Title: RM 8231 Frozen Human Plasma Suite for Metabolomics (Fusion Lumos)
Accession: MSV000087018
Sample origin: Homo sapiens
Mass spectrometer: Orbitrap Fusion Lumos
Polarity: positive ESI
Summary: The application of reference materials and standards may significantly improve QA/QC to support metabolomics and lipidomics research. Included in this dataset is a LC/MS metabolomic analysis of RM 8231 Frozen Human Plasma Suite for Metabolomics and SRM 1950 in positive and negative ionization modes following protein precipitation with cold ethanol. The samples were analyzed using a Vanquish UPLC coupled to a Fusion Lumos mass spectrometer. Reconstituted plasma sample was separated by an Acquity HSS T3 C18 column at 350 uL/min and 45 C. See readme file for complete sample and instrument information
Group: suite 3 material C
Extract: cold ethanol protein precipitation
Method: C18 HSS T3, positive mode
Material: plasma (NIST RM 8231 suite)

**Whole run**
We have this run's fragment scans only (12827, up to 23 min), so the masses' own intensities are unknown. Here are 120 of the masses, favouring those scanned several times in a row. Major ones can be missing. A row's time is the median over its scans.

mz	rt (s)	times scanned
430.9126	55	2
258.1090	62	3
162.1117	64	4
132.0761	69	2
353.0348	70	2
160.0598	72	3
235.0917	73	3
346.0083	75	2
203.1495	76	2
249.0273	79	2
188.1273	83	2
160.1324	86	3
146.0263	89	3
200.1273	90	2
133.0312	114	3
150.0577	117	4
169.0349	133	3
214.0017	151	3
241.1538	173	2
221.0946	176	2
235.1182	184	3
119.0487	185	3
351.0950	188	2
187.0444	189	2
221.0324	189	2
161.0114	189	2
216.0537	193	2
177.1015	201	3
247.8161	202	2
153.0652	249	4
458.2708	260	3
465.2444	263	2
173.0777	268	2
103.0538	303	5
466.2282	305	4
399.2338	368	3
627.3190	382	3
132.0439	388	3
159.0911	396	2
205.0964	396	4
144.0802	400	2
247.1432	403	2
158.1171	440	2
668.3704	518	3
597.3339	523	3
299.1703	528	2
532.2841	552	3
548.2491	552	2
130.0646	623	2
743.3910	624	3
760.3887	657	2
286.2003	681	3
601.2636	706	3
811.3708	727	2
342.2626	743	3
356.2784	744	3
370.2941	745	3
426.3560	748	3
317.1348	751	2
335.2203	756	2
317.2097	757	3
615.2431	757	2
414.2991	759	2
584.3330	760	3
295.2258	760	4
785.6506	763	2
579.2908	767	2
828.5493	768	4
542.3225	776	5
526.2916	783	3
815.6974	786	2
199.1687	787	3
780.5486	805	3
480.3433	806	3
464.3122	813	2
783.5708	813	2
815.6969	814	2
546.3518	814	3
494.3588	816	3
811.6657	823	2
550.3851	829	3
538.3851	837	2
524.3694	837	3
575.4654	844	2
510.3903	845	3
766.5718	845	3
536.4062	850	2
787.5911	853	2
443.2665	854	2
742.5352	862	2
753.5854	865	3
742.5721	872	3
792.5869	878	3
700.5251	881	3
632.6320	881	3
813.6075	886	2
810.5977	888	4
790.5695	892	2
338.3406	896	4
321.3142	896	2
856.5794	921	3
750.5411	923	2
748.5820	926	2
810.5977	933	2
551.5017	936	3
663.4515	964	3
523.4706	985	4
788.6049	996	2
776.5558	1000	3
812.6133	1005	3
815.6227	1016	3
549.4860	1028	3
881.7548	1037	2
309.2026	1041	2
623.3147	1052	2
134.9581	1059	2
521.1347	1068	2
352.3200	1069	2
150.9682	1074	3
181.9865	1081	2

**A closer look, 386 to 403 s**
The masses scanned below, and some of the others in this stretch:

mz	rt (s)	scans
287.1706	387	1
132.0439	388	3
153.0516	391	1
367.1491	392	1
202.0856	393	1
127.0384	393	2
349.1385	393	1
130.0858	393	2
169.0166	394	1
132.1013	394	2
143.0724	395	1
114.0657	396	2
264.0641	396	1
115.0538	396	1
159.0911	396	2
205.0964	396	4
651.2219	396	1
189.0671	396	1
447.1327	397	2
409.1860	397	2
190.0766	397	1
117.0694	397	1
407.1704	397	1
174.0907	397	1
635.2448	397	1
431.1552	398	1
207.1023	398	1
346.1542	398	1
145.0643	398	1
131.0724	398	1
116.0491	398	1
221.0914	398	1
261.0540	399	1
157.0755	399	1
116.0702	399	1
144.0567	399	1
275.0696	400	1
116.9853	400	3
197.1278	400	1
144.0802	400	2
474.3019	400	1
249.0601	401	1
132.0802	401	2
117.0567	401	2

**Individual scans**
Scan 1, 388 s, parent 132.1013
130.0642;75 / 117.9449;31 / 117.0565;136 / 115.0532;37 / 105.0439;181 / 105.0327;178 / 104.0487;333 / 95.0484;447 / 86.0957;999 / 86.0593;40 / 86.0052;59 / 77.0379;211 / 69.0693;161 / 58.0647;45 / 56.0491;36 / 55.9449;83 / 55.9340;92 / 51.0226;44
Likely formula C6H13NO2 ([M+H]+, ion C6H14NO2+).

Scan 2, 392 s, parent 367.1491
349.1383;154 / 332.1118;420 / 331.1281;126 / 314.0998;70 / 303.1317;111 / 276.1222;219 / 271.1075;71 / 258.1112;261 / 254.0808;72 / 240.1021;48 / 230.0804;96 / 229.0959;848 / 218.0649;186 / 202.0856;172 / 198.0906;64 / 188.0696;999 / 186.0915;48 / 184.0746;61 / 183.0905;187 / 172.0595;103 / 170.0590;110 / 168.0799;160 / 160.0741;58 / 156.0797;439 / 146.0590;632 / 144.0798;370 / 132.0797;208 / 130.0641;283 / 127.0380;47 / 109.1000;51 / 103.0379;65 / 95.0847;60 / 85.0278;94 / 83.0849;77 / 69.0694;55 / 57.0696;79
Formula C17H22N2O7, ion [M+H]+. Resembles 1-beta-D-Glucopyranosyl-L-tryptophan (NC(Cc1cn(C2OC(CO)C(O)C(O)C2O)c2ccccc12)C(=O)O) but not peak for peak; possibly an isomer. Compound class: Nucleosides, nucleotides, and analogues > Nucleoside and nucleotide analogues.
Peak formulas, by exact mass: m/z 85.0278 C4H5O2+; m/z 130.0641 C9H8N+; m/z 132.0797 C9H10N+; m/z 144.0798 C10H10N+; m/z 146.0590 C9H8NO+; m/z 156.0797 C11H10N+; m/z 160.0741 C10H10NO+; m/z 168.0799 C12H10N+ (loss of C5H13NO7); m/z 170.0590 C11H8NO+ (loss of C6H15NO6); m/z 172.0595 C7H10NO4+ (loss of C10H13NO3); m/z 183.0905 C12H11N2+ (loss of C5H12O7); m/z 184.0746 C12H10NO+ (loss of C5H13NO6); m/z 188.0696 C11H10NO2+ (loss of C6H13NO5); m/z 198.0906 C13H12NO+ (loss of C4H11NO6); m/z 202.0856 C12H12NO2+ (loss of C5H11NO5); m/z 218.0649 C8H12NO6+ (loss of C9H11NO); m/z 229.0959 C13H13N2O2+ (loss of C4H10O5); m/z 230.0804 C13H12NO3+ (loss of C4H11NO4); m/z 258.1112 C15H16NO3+ (loss of C2H7NO4); m/z 303.1317 C16H19N2O4+ (loss of CH2O2 + H2O); m/z 314.0998 C17H16NO5+ (loss of 2 H2O + NH3)

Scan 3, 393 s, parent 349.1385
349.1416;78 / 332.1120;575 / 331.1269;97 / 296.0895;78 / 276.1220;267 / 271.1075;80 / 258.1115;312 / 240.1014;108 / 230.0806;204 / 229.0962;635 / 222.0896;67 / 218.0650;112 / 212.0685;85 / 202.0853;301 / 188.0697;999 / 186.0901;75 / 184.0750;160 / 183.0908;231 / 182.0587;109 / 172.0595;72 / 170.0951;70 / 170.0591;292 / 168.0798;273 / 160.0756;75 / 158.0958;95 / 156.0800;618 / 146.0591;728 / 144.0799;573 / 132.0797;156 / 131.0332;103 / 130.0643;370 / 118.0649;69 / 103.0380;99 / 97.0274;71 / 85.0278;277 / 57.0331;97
Appears at about the same time as scan 2, and together they fit one molecule, C17H22N2O7, as [M+H]+ there and [M+H-H2O]+ here. The ion is then C17H21N2O6+.
Peak formulas, by exact mass: m/z 57.0331 C3H5O+; m/z 85.0278 C4H5O2+; m/z 97.0274 C5H5O2+; m/z 103.0380 C4H7O3+; m/z 118.0649 C8H8N+; m/z 130.0643 C9H8N+; m/z 131.0332 C5H7O4+; m/z 132.0797 C9H10N+; m/z 144.0799 C10H10N+; m/z 146.0591 C9H8NO+; m/z 156.0800 C11H10N+ (loss of C6H11NO6); m/z 158.0958 C11H12N+ (loss of C6H9NO6); m/z 168.0798 C12H10N+ (loss of C5H11NO6); m/z 170.0591 C11H8NO+ (loss of C6H13NO5); m/z 170.0951 C12H12N+ (loss of C5H9NO6); m/z 172.0595 C7H10NO4+ (loss of C10H11NO2); m/z 182.0587 C12H8NO+ (loss of C5H13NO5); m/z 183.0908 C12H11N2+ (loss of C5H10O6); m/z 184.0750 C12H10NO+ (loss of C5H11NO5); m/z 186.0901 C12H12NO+ (loss of C5H9NO5); m/z 188.0697 C11H10NO2+ (loss of C6H11NO4); m/z 202.0853 C12H12NO2+ (loss of C5H9NO4); m/z 212.0685 C13H10NO2+ (loss of C4H11NO4); m/z 218.0650 C8H12NO6+ (loss of C9H9N); m/z 222.0896 C15H12NO+; m/z 229.0962 C13H13N2O2+ (loss of C4H8O4); m/z 230.0806 C13H12NO3+ (loss of C4H9NO3); m/z 258.1115 C15H16NO3+ (loss of C2H5NO3); m/z 276.1220 C15H18NO4+ (loss of C2H3NO2); m/z 296.0895 C17H14NO4+ (loss of 2 H2O + NH3); m/z 331.1269 C17H19N2O5+ (loss of H2O)

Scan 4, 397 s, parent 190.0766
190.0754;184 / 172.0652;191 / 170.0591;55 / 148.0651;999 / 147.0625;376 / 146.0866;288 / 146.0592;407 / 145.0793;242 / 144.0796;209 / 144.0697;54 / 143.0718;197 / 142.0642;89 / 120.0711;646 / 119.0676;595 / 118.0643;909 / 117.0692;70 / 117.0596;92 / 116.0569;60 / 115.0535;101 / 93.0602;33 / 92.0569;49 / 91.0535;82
Losses from the precursor: H2O to 172.0652, C2H2O to 148.0651, CO2 to 146.0866. No formula scored well. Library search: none.

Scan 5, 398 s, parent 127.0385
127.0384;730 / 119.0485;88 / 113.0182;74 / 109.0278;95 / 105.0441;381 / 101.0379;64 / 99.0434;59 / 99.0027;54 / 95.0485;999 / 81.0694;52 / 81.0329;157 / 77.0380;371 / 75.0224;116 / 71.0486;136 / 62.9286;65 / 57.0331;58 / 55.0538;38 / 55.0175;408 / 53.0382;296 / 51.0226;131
Composition C6H7O3+; not identified further.

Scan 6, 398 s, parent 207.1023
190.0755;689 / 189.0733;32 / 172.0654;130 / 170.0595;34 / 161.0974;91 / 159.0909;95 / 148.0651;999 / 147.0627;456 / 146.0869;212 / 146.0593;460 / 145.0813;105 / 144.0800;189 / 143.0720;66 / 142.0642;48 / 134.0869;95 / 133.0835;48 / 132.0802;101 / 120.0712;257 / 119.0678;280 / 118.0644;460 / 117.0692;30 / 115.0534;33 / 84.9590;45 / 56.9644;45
Losses from the precursor: NH3 to 190.0755, H2O + NH3 to 172.0654. Small ions: 144.0800 C10H10N+, 132.0802 C9H10N+. No formula scored well. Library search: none.

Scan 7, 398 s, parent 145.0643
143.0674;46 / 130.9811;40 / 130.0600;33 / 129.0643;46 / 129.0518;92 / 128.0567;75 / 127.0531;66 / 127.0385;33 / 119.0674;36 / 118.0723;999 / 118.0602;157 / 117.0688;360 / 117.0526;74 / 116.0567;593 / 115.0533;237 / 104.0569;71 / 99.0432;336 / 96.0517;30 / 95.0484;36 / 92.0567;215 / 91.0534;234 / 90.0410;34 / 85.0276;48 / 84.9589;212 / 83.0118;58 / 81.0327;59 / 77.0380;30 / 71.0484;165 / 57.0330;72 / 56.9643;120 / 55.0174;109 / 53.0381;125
Composition C10H9O+; not identified further.

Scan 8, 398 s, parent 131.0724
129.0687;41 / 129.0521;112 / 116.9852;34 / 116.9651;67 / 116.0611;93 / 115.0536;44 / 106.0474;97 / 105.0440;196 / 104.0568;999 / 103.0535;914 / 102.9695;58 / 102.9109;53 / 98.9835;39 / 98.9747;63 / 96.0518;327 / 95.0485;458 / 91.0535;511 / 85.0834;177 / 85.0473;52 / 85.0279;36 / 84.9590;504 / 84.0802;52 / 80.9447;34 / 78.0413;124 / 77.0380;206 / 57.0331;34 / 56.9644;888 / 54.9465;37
Small ions: 103.0535 C8H7+, 91.0535 C7H7+, 77.0380 C6H5+. Commonly read as 91.0535 (benzyl or tropylium), though other structures fit. No formula scored well. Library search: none.

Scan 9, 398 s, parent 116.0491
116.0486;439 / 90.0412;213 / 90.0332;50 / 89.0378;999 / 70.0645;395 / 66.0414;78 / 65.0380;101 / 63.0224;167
Losses from the precursor: HCN to 89.0378. Small ions: 89.0378 C7H5+, 63.0224 C5H3+. No formula scored well. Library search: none.

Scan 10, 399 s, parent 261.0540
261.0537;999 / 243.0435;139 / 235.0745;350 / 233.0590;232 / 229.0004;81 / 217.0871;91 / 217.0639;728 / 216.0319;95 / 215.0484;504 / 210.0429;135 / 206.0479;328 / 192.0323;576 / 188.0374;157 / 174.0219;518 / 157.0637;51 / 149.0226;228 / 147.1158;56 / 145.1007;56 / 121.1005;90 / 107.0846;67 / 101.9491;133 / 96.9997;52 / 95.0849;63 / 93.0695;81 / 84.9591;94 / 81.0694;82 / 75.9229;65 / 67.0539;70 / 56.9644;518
Probably not a sample metabolite as such: calcium adduct ion, CaC11H13N2O3+. Confidence 0.81.

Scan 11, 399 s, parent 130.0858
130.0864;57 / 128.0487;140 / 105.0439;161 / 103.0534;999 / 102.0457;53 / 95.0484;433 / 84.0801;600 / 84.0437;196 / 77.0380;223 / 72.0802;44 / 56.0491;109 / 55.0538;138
Likely formula C6H11NO2 ([M+H]+, ion C6H12NO2+). Confidence 0.86.
Peak formulas, by exact mass: m/z 55.0538 C4H7+ (loss of C2H5NO2); m/z 56.0491 C3H6N+ (loss of C3H6O2); m/z 72.0802 C4H10N+ (loss of C2H2O2); m/z 77.0380 C6H5+ (loss of 2 H2O + NH3); m/z 84.0437 C4H6NO+ (loss of C2H6O); m/z 84.0801 C5H10N+ (loss of CH2O2); m/z 95.0484 C6H7O+ (loss of H2O + NH3); m/z 130.0864 C6H12NO2+ precursor

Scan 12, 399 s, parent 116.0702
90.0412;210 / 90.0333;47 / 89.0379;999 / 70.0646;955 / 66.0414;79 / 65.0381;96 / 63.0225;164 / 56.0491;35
Composition C5H10NO2+; not identified further.

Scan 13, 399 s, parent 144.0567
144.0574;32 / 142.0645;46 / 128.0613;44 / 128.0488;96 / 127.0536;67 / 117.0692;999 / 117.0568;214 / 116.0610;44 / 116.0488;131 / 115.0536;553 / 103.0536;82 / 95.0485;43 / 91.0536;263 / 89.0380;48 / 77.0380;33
Small ions: 127.0536 C10H7+, 116.0488 C8H6N+, 115.0536 C9H7+, 103.0536 C8H7+, 91.0536 C7H7+. Commonly read as 91.0536 (benzyl or tropylium), though other structures fit. No formula scored well. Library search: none.

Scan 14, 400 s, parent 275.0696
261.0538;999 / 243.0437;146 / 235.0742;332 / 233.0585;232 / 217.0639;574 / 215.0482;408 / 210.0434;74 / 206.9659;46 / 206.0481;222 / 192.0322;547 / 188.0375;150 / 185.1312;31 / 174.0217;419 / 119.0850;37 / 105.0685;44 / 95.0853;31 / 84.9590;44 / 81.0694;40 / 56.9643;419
Probably not a sample metabolite as such: calcium adduct ion, CaC12H15N2O3+. Confidence 0.76.

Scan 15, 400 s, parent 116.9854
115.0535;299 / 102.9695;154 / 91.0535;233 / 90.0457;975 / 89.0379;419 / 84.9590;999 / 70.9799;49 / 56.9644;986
Likely inorganic or metal-containing ion. Confidence 0.80.

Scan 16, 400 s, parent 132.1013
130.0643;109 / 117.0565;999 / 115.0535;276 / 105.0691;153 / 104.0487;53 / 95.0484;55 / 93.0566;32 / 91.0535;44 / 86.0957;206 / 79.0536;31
Composition C6H14NO2+; not identified further. May be an in-source fragment.

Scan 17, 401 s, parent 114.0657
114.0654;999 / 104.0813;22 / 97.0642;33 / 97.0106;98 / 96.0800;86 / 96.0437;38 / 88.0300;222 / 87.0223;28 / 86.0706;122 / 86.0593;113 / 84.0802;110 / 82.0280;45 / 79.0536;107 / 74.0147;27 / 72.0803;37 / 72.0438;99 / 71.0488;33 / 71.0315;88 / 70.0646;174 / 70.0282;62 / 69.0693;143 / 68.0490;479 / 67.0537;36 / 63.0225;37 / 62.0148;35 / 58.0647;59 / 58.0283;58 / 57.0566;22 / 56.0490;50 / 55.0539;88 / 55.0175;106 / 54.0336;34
Likely formula C4H7N3O ([M+H]+, ion C4H8N3O+).

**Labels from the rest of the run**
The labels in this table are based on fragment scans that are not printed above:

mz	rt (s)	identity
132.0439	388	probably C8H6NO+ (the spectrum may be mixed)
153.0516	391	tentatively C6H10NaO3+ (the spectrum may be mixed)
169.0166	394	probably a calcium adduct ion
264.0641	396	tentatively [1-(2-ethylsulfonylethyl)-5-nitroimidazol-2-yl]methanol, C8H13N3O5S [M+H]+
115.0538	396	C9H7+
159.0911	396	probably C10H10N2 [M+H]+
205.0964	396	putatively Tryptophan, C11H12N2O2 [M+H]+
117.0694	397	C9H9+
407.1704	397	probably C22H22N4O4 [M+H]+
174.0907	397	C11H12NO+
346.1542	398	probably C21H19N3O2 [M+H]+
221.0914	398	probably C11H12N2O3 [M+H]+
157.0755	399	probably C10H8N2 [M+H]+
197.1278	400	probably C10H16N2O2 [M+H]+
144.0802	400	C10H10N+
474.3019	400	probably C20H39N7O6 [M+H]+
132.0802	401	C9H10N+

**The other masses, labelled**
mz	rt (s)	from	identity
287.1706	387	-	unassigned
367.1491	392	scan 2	tentatively 1-beta-D-Glucopyranosyl-L-tryptophan or an isomer, C17H22N2O7 [M+H]+
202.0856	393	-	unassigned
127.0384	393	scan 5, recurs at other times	probably C6H7O3+ (perhaps background, or a peak's tail)
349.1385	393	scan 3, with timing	probably [M+H-H2O]+ of the molecule that gives 367.1491 (tentatively 1-beta-D-Glucopyranosyl-L-tryptophan or an isomer)
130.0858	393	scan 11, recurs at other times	probably C6H11NO2 [M+H]+ (perhaps background, or a peak's tail)
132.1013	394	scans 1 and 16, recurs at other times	probably C6H13NO2 [M+H]+ (perhaps background, or a peak's tail)
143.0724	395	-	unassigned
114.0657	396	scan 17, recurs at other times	probably C4H7N3O [M+H]+ (perhaps background, or a peak's tail)
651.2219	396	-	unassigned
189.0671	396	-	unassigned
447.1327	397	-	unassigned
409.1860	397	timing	probably [2M+H]+ of the molecule that gives 205.0964 (putatively Tryptophan)
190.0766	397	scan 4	unassigned
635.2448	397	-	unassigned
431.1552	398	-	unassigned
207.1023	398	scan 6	unassigned
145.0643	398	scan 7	probably C10H9O+
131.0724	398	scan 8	unassigned
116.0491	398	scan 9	unassigned
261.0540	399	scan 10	probably a calcium adduct ion
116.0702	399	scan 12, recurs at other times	probably C5H10NO2+ (perhaps background, or a peak's tail)
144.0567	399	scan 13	unassigned
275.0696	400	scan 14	probably a calcium adduct ion
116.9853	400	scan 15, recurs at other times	probably an inorganic or metal-containing ion (perhaps background, or a peak's tail)
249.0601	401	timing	probably [M+2Na-H]+ of the molecule that gives 205.0964 (putatively Tryptophan)
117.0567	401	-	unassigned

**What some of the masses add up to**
- At 392 s, 2 masses probably come from one molecule, tentatively 1-beta-D-Glucopyranosyl-L-tryptophan or an isomer (C17H22N2O7): 367.1491 [M+H]+ and 349.1385 [M+H-H2O]+.
- At 396 s, 3 masses probably come from one molecule, putatively Tryptophan (C11H12N2O2): 205.0964 [M+H]+, 249.0601 [M+2Na-H]+ and 409.1860 [2M+H]+.